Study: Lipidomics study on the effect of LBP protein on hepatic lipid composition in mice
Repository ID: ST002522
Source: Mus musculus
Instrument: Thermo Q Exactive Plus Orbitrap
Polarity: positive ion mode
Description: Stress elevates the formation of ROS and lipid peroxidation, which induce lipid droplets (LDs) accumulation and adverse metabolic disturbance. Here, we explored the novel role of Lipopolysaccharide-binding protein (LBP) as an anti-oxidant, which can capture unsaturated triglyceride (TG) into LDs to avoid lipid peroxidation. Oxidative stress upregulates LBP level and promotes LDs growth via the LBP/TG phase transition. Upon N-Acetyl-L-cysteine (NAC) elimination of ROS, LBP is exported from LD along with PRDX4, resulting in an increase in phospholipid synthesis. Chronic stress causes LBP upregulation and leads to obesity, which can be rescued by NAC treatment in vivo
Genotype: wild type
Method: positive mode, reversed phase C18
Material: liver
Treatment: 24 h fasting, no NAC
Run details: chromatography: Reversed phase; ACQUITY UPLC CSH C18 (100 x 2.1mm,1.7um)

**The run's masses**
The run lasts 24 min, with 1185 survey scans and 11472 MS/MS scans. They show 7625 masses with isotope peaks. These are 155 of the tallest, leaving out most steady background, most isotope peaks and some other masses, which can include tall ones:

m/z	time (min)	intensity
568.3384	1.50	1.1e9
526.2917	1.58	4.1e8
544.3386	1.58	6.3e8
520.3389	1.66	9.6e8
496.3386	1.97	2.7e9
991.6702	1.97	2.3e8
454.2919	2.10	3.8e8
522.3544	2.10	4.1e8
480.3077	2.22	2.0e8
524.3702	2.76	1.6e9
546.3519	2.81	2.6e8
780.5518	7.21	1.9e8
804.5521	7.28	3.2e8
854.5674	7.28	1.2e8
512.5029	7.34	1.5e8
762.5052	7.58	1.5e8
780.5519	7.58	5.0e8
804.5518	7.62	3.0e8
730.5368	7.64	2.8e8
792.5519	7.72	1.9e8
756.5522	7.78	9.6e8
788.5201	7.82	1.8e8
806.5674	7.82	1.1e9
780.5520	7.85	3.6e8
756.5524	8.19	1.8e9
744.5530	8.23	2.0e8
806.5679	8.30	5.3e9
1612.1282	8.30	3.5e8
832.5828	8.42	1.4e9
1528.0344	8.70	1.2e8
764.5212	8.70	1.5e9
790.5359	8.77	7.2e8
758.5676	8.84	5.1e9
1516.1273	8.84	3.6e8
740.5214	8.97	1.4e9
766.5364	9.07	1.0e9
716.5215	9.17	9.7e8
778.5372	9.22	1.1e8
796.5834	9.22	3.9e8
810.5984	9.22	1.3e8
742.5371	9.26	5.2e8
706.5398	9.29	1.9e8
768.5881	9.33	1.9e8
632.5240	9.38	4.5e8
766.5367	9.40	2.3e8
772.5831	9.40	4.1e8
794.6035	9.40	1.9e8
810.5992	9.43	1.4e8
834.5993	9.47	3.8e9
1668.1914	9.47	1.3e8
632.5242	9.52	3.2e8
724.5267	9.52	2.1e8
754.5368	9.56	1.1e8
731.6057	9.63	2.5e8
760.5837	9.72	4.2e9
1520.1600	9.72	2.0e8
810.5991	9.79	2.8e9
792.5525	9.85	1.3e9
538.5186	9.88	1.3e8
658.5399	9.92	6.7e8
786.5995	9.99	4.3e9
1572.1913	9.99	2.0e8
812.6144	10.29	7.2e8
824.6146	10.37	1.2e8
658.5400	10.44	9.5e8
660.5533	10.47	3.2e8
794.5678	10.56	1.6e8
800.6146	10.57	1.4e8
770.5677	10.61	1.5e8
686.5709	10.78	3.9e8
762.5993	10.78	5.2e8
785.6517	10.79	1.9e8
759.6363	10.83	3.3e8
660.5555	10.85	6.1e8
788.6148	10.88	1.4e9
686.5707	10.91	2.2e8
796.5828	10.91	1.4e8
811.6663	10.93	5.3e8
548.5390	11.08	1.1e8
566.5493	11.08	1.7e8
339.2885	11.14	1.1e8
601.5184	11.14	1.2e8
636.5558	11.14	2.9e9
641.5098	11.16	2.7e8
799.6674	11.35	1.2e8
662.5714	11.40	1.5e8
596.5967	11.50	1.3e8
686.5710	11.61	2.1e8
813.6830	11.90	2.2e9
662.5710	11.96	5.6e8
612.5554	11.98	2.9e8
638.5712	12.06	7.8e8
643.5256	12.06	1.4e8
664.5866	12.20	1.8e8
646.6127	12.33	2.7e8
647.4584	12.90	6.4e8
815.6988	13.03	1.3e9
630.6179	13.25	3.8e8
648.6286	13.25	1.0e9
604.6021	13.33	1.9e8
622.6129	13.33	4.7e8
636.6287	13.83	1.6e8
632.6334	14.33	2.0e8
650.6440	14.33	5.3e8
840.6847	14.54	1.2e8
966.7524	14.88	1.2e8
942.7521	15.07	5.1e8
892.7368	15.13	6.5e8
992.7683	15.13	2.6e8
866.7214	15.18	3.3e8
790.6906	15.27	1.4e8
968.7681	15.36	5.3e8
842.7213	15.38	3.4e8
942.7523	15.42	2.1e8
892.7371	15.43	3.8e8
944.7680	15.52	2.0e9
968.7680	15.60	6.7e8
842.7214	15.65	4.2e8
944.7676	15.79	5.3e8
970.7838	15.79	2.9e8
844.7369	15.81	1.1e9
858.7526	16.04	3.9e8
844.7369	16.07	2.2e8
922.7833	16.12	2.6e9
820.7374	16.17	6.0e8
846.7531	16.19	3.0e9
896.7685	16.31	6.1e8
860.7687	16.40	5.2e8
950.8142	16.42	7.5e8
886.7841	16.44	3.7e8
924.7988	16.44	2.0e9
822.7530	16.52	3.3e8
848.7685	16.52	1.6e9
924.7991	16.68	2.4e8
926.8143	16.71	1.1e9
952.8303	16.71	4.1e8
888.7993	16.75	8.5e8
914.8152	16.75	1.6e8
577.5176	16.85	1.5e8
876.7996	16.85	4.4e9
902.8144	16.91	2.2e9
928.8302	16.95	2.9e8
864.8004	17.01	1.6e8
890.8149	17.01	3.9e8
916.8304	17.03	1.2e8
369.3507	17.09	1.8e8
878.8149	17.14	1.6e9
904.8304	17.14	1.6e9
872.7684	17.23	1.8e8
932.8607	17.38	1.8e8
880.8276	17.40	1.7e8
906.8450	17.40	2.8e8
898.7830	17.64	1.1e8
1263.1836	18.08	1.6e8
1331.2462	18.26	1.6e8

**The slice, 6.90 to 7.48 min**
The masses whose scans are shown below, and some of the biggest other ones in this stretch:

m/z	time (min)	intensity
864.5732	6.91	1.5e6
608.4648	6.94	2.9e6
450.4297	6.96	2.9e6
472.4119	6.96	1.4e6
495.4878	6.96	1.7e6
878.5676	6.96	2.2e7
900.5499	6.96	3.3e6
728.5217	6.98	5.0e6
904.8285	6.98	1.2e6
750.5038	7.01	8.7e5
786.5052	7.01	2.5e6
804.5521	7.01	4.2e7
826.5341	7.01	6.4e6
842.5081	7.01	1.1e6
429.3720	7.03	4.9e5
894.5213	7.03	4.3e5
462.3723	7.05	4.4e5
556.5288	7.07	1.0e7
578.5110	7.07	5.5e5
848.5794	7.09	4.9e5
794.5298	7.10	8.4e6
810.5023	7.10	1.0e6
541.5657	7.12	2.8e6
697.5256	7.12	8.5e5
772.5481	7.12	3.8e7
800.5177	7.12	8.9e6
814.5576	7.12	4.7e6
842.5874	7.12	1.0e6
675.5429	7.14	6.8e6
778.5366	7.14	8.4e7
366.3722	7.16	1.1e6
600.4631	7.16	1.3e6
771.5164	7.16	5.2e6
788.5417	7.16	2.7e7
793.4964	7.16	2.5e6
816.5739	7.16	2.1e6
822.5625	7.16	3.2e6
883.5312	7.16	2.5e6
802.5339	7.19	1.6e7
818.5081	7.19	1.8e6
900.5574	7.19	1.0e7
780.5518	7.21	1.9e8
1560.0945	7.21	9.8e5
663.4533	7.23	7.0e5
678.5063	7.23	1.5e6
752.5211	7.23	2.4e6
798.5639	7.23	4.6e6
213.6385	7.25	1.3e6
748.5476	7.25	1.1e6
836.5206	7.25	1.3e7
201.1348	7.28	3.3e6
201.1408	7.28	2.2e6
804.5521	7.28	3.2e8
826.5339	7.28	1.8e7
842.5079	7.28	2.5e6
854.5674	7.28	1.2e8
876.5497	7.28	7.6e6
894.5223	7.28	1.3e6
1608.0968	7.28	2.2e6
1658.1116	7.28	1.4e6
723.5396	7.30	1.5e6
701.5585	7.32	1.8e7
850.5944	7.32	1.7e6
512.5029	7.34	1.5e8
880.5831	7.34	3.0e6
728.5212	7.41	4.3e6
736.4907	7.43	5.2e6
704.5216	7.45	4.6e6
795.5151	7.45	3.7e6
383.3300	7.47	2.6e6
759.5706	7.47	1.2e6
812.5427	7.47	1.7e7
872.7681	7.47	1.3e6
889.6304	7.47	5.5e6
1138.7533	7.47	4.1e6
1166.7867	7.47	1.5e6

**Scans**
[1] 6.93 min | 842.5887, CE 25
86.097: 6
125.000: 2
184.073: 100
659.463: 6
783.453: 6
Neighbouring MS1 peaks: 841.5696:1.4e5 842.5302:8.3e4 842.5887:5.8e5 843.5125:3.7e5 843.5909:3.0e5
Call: A weak lead: PC 38:4;O2, C46H84NO10P, [M+H]+.
Fragment ions:
- m/z 659.463 C36H68O8P+
- m/z 184.073 C5H15NO4P+
- m/z 86.097 C5H12N+

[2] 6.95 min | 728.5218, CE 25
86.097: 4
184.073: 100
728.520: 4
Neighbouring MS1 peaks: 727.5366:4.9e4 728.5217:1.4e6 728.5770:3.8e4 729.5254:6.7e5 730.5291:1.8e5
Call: Lipid PC 32:3 (C40H74NO8P, [M+H]+); chains and positions are not fixed.
Fragment ions:
- m/z 728.520 C40H75NO8P+ precursor
- m/z 184.073 C5H15NO4P+

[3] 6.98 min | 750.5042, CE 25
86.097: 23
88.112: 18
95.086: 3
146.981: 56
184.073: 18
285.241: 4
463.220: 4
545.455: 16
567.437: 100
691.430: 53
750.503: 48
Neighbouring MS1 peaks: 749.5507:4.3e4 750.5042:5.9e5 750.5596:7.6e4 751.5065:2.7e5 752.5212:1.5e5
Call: Appears at about the same time as scan 2, and the two masses fit one molecule, C40H74NO8P, as [M+H]+ there and [M+Na]+ here. So this ion is probably C40H74NNaO8P+.
Fragment ions:
- m/z 750.503 C40H74NNaO8P+ precursor
- m/z 691.430 C37H65NaO8P+
- m/z 146.981 C2H5NaO4P+
- m/z 88.112 C5H14N+
- m/z 86.097 C5H12N+

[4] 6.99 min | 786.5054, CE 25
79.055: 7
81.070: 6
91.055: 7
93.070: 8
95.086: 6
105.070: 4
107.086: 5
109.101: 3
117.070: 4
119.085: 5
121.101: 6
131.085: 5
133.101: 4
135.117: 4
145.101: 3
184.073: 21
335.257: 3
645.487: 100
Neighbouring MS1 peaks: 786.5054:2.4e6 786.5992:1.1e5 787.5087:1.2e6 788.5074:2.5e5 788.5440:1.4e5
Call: The ion is C45H73NO8P+.

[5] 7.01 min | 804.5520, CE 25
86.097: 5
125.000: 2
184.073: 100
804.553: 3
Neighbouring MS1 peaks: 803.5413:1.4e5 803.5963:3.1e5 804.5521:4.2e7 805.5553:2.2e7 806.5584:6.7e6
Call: Likely formula C46H78NO8P ([M+H]+, ion C46H79NO8P+). Likely class: Glycerophospholipids.
Fragment ions:
- m/z 804.553 C46H79NO8P+ precursor
- m/z 184.073 C5H15NO4P+
- m/z 86.097 C5H12N+

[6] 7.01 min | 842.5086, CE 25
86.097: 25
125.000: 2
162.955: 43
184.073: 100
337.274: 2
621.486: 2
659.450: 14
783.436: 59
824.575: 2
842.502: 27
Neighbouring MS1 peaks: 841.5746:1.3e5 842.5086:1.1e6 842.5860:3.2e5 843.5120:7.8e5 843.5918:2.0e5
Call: Elutes with scan 5, and together they fit one molecule, C46H78NO8P, as [M+H]+ there and [M+K]+ here. Lipid PC 38:7 (C46H78NO8P, [M+K]+); chains and positions are not fixed. This ion alone may not settle the call.
Fragment ions:
- m/z 842.502 C46H78KNO8P+ precursor
- m/z 783.436 C43H69KO8P+
- m/z 659.450 C44H62KNO+•
- m/z 162.955 C2H5KO4P+
- m/z 86.097 C5H12N+

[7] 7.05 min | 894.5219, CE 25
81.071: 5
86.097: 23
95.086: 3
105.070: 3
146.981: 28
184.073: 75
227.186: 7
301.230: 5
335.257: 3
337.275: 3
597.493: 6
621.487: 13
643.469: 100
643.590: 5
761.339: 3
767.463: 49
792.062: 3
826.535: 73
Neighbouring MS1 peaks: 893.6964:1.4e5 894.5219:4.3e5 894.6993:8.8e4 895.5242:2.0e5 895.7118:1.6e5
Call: Fragments with one fitting formula: 86.097 C5H12N+, 81.071 C6H9+.

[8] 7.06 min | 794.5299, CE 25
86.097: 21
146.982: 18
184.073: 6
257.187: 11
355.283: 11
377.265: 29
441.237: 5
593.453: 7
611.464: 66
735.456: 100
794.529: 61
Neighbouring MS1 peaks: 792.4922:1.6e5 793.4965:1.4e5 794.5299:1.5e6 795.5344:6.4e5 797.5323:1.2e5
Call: Likely formula C42H78NO9P ([M+Na]+, ion C42H78NNaO9P+).
Fragment ions:
- m/z 794.529 C42H78NNaO9P+ precursor
- m/z 735.456 C39H69NaO9P+
- m/z 377.265 C21H38NaO4+
- m/z 257.187 C16H26NaO+
- m/z 146.982 C2H5NaO4P+
- m/z 86.097 C5H12N+

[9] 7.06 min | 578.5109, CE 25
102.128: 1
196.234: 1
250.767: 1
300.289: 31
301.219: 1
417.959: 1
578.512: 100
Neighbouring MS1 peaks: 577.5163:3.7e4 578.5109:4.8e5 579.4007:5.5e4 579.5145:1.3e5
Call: Ion formula probably C34H69NNaO4+. This ion alone may not settle the call.
Fragment ions:
- m/z 578.512 C34H69NNaO4+ precursor
- m/z 300.289 C18H38NO2+

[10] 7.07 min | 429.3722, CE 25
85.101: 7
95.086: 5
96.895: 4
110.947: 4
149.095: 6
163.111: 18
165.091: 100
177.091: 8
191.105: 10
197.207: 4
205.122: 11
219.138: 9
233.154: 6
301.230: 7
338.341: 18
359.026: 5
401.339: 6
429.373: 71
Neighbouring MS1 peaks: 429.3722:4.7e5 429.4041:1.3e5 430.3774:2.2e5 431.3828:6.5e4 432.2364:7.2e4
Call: The ion is C29H49O2+. This scan alone may not settle the call.
Chance of each structure for C29H48O2 [M+H]+:
- Cc1c(C)c2c(c(C)c1O)CCC(C)(C=CCC(C)CCCC(C)CCCC(C)C)O2 23%
- none of these 77%
Fragment ions:
- m/z 429.373 C29H49O2+ precursor
- m/z 233.154 C15H21O2+
- m/z 219.138 C14H19O2+
- m/z 177.091 C11H13O2+
- m/z 165.091 C10H13O2+
- m/z 149.095 C10H13O+
- m/z 95.086 C7H11+
- m/z 85.101 C6H13+

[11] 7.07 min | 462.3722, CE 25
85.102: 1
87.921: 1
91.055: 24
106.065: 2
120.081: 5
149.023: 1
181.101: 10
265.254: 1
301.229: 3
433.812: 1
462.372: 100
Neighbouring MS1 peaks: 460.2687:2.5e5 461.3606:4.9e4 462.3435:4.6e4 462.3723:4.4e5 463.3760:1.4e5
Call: A weak lead: FA 18:1 amide of dibenzylamine, C32H47NO, [M+H]+.
Fragment ions:
- m/z 462.372 C32H48NO+ precursor
- m/z 181.101 C14H13+
- m/z 120.081 C8H10N+
- m/z 106.065 C7H8N+
- m/z 91.055 C7H7+
- m/z 85.102 C6H13+

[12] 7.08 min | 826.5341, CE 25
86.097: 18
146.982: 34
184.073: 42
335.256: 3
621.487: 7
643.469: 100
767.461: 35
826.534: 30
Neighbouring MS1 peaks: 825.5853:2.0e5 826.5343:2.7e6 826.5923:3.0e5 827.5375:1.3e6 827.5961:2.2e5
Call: Appears at about the same time as scan 6, and together they fit one molecule, C46H78NO8P, as [M+K]+ there and [M+Na]+ here. So this ion is probably C46H78NNaO8P+.
Fragment ions:
- m/z 826.534 C46H78NNaO8P+ precursor
- m/z 767.461 C43H69NaO8P+
- m/z 146.982 C2H5NaO4P+
- m/z 86.097 C5H12N+

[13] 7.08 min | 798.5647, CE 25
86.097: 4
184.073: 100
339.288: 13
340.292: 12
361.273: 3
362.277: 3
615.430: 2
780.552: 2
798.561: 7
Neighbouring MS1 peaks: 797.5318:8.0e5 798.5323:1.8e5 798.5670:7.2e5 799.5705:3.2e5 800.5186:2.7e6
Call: Lipid PC 36:4;O (C44H80NO9P, [M+H]+); chains and positions are not fixed.
Fragment ions:
- m/z 798.561 C44H81NO9P+ precursor
- m/z 184.073 C5H15NO4P+
- m/z 86.097 C5H12N+

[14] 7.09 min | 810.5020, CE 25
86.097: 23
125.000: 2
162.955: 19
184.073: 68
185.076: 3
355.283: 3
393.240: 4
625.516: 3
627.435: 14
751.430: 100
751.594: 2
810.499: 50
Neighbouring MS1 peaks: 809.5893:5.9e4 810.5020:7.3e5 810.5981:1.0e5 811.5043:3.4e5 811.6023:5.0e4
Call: Elutes with scan 8, and the two masses fit one molecule, C42H78NO9P, as [M+Na]+ there and [M+K]+ here. Going by this scan only: Neutral losses: C3H9N to 751.430. Fragments with one fitting formula: 86.097 C5H12N+.

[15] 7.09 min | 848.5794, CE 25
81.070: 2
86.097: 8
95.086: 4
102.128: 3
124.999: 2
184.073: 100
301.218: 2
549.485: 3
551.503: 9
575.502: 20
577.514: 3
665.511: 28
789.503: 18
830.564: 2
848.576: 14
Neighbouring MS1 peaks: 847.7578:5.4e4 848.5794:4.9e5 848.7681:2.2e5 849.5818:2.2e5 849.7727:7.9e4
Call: A weak lead: PC 40:7;O, C48H82NO9P, [M+H]+. This spectrum alone may not be enough to confirm it.
Fragment ions:
- m/z 848.576 C48H83NO9P+ precursor
- m/z 665.511 C36H74O8P+
- m/z 575.502 C37H67O4+
- m/z 551.503 C35H67O4+
- m/z 184.073 C5H15NO4P+
- m/z 86.097 C5H12N+

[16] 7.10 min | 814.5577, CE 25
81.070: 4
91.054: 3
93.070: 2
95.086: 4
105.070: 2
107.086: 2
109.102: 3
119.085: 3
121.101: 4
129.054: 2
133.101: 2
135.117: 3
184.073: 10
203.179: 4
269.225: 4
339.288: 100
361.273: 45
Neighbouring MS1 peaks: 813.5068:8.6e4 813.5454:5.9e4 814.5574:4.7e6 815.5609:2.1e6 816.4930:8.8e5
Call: Ion formula probably C44H81NO10P+.
Fragment ions:
- m/z 339.288 C21H39O3+
- m/z 203.179 C15H23+
- m/z 184.073 C5H15NO4P+
- m/z 95.086 C7H11+

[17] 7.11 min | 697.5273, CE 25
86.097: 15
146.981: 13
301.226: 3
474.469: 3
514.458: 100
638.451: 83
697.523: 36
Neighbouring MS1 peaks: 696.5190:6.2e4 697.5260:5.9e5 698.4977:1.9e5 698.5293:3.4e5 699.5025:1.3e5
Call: Lipid SM 32:1;O2 (C37H75N2O6P, [M+Na]+); chains and positions are not fixed.
Fragment ions:
- m/z 697.523 C37H75N2NaO6P+ precursor
- m/z 638.451 C34H66NNaO6P+
- m/z 514.458 C32H61NNaO2+
- m/z 86.097 C5H12N+

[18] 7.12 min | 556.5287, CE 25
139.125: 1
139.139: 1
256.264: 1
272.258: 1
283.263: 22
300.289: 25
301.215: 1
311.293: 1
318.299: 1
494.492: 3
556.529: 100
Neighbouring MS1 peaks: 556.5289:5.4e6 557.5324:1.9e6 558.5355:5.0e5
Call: Ion formula probably C34H70NO4+.
Fragment ions:
- m/z 556.529 C34H70NO4+ precursor
- m/z 494.492 C32H64NO2+
- m/z 300.289 C18H38NO2+
- m/z 283.263 C18H35O2+

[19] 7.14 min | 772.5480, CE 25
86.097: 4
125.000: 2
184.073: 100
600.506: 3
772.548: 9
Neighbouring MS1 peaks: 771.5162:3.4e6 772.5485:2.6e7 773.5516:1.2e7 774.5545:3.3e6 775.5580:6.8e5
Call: Elutes with scan 8, and together they fit one molecule, C42H78NO9P, as [M+Na]+ there and [M+H]+ here. Probably PC 34:3;O, C42H78NO9P, as [M+H]+.
Fragment ions:
- m/z 772.548 C42H79NO9P+ precursor
- m/z 184.073 C5H15NO4P+

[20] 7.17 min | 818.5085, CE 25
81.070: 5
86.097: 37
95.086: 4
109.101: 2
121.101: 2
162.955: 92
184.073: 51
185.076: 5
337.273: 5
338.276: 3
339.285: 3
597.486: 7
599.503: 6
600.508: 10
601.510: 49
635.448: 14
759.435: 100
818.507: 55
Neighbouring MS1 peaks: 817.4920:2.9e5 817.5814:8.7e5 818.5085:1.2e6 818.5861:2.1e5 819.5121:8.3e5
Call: Probably PC 36:5, C44H78NO8P, as [M+K]+. This ion alone may not settle the call.
Fragment ions:
- m/z 818.507 C44H78KNO8P+ precursor
- m/z 759.435 C41H69KO8P+
- m/z 635.448 C42H62KNO+•
- m/z 599.503 C39H67O4+
- m/z 162.955 C2H5KO4P+
- m/z 95.086 C7H11+
- m/z 86.097 C5H12N+
- m/z 81.070 C6H9+

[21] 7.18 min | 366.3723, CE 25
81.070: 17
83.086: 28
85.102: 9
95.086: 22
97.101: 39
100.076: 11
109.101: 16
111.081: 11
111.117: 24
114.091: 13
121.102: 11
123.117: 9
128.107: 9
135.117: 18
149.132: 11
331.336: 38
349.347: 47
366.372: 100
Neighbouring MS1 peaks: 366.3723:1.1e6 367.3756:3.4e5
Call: Likely formula C24H47NO ([M+H]+, ion C24H48NO+).
Fragment ions:
- m/z 366.372 C24H48NO+ precursor
- m/z 349.347 C24H45O+
- m/z 331.336 C24H43+
- m/z 149.132 C11H17+
- m/z 135.117 C10H15+
- m/z 128.107 C7H14NO+
- m/z 123.117 C9H15+
- m/z 121.102 C9H13+
- m/z 114.091 C6H12NO+
- m/z 111.117 C8H15+
- m/z 111.081 C7H11O+
- m/z 109.101 C8H13+
- m/z 100.076 C5H10NO+
- m/z 97.101 C7H13+
- m/z 95.086 C7H11+
- m/z 85.102 C6H13+
- m/z 83.086 C6H11+
- m/z 81.070 C6H9+

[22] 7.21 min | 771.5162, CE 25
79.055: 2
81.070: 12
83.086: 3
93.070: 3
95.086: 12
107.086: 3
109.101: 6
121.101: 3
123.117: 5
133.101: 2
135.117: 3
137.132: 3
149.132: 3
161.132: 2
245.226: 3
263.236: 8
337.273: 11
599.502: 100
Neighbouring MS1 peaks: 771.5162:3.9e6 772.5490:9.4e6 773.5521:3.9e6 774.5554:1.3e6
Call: Ion formula probably C42H76O10P+.
Fragment ions:
- m/z 599.502 C39H67O4+
- m/z 263.236 C18H31O+
- m/z 123.117 C9H15+
- m/z 109.101 C8H13+
- m/z 95.086 C7H11+
- m/z 81.070 C6H9+

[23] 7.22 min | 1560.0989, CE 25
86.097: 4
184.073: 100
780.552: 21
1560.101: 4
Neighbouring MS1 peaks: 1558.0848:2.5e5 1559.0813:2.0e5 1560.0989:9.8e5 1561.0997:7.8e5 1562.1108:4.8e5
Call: Comes out with scan 20, and the two masses fit one molecule, C44H78NO8P, as [M+K]+ there and [2M+H]+ here. Lipid PC 36:5 (C44H78NO8P, [2M+H]+); chains and positions are not fixed. This ion alone may not settle the call.
Fragment ions:
- m/z 1560.101 C88H157N2O16P2+ precursor
- m/z 184.073 C5H15NO4P+
- m/z 86.097 C5H12N+

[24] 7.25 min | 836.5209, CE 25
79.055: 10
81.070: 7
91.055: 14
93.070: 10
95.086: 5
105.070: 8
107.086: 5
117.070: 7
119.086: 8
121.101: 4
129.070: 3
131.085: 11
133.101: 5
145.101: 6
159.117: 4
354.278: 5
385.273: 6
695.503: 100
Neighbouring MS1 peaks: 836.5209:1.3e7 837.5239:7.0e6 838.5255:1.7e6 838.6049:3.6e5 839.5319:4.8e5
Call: Elutes with scan 13, and the two masses fit one molecule, C44H80NO9P, as [M+H]+ there and [M+K]+ here. From this scan alone: [M+H]+ of PE 44:12, C49H74NO8P (rule-based lipid annotation). Only the total of carbons and double bonds is known.
Fragment ions:
- m/z 354.278 C17H41NO4P+
- m/z 159.117 C12H15+
- m/z 145.101 C11H13+
- m/z 133.101 C10H13+
- m/z 131.085 C10H11+
- m/z 119.086 C9H11+
- m/z 117.070 C9H9+
- m/z 107.086 C8H11+
- m/z 105.070 C8H9+
- m/z 95.086 C7H11+
- m/z 93.070 C7H9+
- m/z 91.055 C7H7+
- m/z 81.070 C6H9+
- m/z 79.055 C6H7+

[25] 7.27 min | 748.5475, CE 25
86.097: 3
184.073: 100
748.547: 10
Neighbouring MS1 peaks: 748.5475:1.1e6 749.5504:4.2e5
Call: Probably PC 32:1;O, C40H78NO9P, as [M+H]+.
Fragment ions:
- m/z 748.547 C40H79NO9P+ precursor
- m/z 184.073 C5H15NO4P+

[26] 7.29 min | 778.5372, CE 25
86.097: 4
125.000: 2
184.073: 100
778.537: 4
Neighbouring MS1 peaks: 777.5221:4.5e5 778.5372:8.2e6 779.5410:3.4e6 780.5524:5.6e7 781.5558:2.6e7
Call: Likely formula C44H76NO8P ([M+H]+, ion C44H77NO8P+).
Fragment ions:
- m/z 778.537 C44H77NO8P+ precursor
- m/z 184.073 C5H15NO4P+
- m/z 86.097 C5H12N+

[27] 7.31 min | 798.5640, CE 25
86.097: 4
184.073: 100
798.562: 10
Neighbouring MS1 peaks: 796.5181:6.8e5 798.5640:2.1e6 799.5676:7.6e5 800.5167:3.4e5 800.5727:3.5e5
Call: Lipid PC 36:4;O (C44H80NO9P, [M+H]+); chains and positions are not fixed.
Fragment ions:
- m/z 798.562 C44H81NO9P+ precursor
- m/z 184.073 C5H15NO4P+

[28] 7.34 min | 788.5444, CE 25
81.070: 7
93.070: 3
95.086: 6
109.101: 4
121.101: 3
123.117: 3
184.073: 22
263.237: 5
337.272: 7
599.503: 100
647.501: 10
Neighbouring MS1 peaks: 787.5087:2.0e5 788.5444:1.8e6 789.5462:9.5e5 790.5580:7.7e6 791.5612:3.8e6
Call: Comes out with scan 22, and together they fit one molecule, C42H75O10P, as [M+H]+ there and [M+NH4]+ here. That would make the ion C42H79NO10P+.
Fragment ions:
- m/z 647.501 C36H72O7P+
- m/z 599.503 C39H67O4+
- m/z 263.237 C18H31O+
- m/z 184.073 C5H15NO4P+
- m/z 95.086 C7H11+
- m/z 81.070 C6H9+

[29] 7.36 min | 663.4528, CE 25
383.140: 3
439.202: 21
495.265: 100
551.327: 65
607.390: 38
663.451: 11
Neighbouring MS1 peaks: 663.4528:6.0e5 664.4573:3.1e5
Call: Tris(2,4-di-tert-butylphenyl)phosphate, C42H63O4P, [M+H]+, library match (level 2). SMILES c1cc(C(C)(C)C)cc(C(C)(C)C)c1OP(=O)(Oc1ccc(C(C)(C)C)cc1C(C)(C)C)Oc1ccc(C(C)(C)C)cc1C(C)(C)C.
Fragment ions:
- m/z 663.451 C42H64O4P+ precursor
- m/z 607.390 C38H56O4P+
- m/z 551.327 C34H48O4P+
- m/z 495.265 C30H40O4P+
- m/z 439.202 C26H32O4P+

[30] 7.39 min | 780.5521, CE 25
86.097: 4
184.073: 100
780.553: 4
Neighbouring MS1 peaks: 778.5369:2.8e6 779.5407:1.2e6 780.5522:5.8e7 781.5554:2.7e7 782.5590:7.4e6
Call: This mass peaks at the same time as that of scan 20, and together they fit one molecule, C44H78NO8P, as [M+K]+ there and [M+H]+ here. The ion is then C44H79NO8P+.
Fragment ions:
- m/z 780.553 C44H79NO8P+ precursor
- m/z 184.073 C5H15NO4P+
- m/z 86.097 C5H12N+

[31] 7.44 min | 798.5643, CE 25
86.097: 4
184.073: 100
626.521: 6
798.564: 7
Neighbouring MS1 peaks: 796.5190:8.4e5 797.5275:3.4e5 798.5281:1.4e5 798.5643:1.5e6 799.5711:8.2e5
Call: Lipid PC 36:4;O (C44H80NO9P, [M+H]+); chains and positions are not fixed.
Fragment ions:
- m/z 798.564 C44H81NO9P+ precursor
- m/z 184.073 C5H15NO4P+
- m/z 86.097 C5H12N+

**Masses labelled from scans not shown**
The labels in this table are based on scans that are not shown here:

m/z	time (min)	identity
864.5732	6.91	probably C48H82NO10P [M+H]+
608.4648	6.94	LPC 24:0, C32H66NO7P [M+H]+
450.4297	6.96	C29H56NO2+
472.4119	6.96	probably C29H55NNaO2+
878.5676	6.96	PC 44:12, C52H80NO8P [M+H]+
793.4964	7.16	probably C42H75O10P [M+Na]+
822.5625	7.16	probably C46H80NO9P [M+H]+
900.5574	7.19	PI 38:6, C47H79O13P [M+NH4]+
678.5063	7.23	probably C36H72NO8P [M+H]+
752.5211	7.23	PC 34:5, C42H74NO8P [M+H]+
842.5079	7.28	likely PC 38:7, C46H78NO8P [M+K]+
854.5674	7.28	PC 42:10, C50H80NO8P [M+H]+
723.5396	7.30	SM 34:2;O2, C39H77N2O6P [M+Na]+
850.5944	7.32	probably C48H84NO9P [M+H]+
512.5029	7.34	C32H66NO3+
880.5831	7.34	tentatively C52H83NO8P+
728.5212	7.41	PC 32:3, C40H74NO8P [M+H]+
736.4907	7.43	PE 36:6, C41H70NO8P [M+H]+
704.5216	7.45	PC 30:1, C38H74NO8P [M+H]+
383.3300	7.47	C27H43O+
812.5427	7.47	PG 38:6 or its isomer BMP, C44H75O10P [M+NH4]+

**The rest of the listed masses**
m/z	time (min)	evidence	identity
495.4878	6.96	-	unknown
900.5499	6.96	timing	probably [M+Na]+ of the molecule that gives 878.5676 (PC 44:12)
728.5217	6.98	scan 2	PC 32:3, C40H74NO8P [M+H]+
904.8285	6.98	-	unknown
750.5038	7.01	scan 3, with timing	probably [M+Na]+ of the molecule that gives 728.5217 (PC 32:3)
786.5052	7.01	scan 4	probably C45H73NO8P+
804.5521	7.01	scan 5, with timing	probably [M+H]+ of the molecule that gives 842.5081 (likely PC 38:7)
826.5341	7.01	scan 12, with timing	probably [M+Na]+ of the molecule that gives 842.5081 (likely PC 38:7)
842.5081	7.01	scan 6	likely PC 38:7, C46H78NO8P [M+K]+
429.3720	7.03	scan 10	probably C29H49O2+
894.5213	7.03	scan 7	unknown
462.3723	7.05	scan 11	tentatively FA 18:1 amide of dibenzylamine, C32H47NO [M+H]+, usually a lab contaminant
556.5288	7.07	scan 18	tentatively C34H70NO4+
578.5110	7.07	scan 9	tentatively C34H69NNaO4+
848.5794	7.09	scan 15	tentatively PC 40:7;O, C48H82NO9P [M+H]+
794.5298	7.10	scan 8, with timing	probably [M+Na]+ of the molecule that gives 772.5481 (likely PC 34:3;O)
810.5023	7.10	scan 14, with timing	probably [M+K]+ of the molecule that gives 772.5481 (likely PC 34:3;O)
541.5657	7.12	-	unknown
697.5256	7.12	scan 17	SM 32:1;O2, C37H75N2O6P [M+Na]+
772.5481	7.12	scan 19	likely PC 34:3;O, C42H78NO9P [M+H]+
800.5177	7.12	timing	probably [M+Na]+ of the molecule that gives 778.5366 (C44H76NO8P)
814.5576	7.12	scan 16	tentatively C44H81NO10P+
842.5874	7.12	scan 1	tentatively PC 38:4;O2, C46H84NO10P [M+H]+
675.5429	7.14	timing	probably [M+H]+ of the molecule that gives 697.5256 (SM 32:1;O2)
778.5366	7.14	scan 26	probably C44H76NO8P [M+H]+
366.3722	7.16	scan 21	probably C24H47NO [M+H]+
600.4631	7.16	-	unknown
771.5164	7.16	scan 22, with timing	probably [M+H]+ of the molecule that gives 793.4964 (C42H75O10P)
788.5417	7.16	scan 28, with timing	probably [M+NH4]+ of the molecule that gives 793.4964 (C42H75O10P)
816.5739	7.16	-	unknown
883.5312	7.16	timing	probably [M+H]+ of the molecule that gives 900.5574 (PI 38:6)
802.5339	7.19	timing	probably [M+Na]+ of the molecule that gives 818.5081 (likely PC 36:5)
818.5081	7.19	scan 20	likely PC 36:5, C44H78NO8P [M+K]+
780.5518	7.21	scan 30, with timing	probably [M+H]+ of the molecule that gives 818.5081 (likely PC 36:5)
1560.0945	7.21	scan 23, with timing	probably [2M+H]+ of the molecule that gives 818.5081 (likely PC 36:5)
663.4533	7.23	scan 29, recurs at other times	putatively Tris(2,4-di-tert-butylphenyl)phosphate, C42H63O4P [M+H]+, usually a lab contaminant (perhaps background, or a peak's tail)
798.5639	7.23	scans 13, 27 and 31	PC 36:4;O, C44H80NO9P [M+H]+
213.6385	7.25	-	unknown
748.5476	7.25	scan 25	likely PC 32:1;O, C40H78NO9P [M+H]+
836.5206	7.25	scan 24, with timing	PE 44:12, C49H74NO8P [M+H]+, though it may just be [M+K]+ of the molecule that gives 798.5639 (PC 36:4;O)
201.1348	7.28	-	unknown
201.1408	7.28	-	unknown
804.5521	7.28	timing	probably [M+H]+ of the molecule that gives 842.5079 (likely PC 38:7)
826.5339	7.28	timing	probably [M+Na]+ of the molecule that gives 842.5079 (likely PC 38:7)
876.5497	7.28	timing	probably [M+Na]+ of the molecule that gives 854.5674 (PC 42:10)
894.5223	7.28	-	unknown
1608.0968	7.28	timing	probably [2M+H]+ of the molecule that gives 842.5079 (likely PC 38:7)
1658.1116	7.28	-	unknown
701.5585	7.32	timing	probably [M+H]+ of the molecule that gives 723.5396 (SM 34:2;O2)
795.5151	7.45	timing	probably [M+H]+ of the molecule that gives 812.5427 (PG 38:6 or its isomer BMP)
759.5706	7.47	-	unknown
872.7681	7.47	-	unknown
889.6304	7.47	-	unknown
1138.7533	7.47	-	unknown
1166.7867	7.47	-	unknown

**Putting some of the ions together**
- At 6.96 min, 2 masses probably come from one molecule, PC 44:12 (C52H80NO8P): 878.5676 [M+H]+ and 900.5499 [M+Na]+.
- At 6.98 min, 2 masses probably come from one molecule, PC 32:3 (C40H74NO8P): 728.5217 [M+H]+ and 750.5038 [M+Na]+.
- At 7.01 min, 3 masses probably come from one molecule, likely PC 38:7 (C46H78NO8P): 842.5081 [M+K]+, 804.5521 [M+H]+ and 826.5341 [M+Na]+.
- At 7.12 min, 3 masses probably come from one molecule, likely PC 34:3;O (C42H78NO9P): 772.5481 [M+H]+, 794.5298 [M+Na]+ and 810.5023 [M+K]+.
- At 7.12 min, 2 masses probably come from one molecule, SM 32:1;O2 (C37H75N2O6P): 697.5256 [M+Na]+ and 675.5429 [M+H]+.
- At 7.14 min, 2 masses probably come from one molecule, C44H76NO8P: 778.5366 [M+H]+ and 800.5177 [M+Na]+.
- At 7.16 min, 3 masses probably come from one molecule, C42H75O10P: 793.4964 [M+Na]+, 771.5164 [M+H]+ and 788.5417 [M+NH4]+.
- At 7.19 min, 4 masses probably come from one molecule, likely PC 36:5 (C44H78NO8P): 818.5081 [M+K]+, 780.5518 [M+H]+, 802.5339 [M+Na]+ and 1560.0945 [2M+H]+.
- At 7.19 min, 2 masses probably come from one molecule, PI 38:6 (C47H79O13P): 900.5574 [M+NH4]+ and 883.5312 [M+H]+.
- At 7.28 min, 2 masses probably come from one molecule, PC 42:10 (C50H80NO8P): 854.5674 [M+H]+ and 876.5497 [M+Na]+.
- At 7.28 min, 4 masses probably come from one molecule, likely PC 38:7 (C46H78NO8P): 842.5079 [M+K]+, 804.5521 [M+H]+, 826.5339 [M+Na]+ and 1608.0968 [2M+H]+.
- At 7.30 min, 2 masses probably come from one molecule, SM 34:2;O2 (C39H77N2O6P): 723.5396 [M+Na]+ and 701.5585 [M+H]+.
- At 7.47 min, 2 masses probably come from one molecule, PG 38:6 or its isomer BMP (C44H75O10P): 812.5427 [M+NH4]+ and 795.5151 [M+H]+.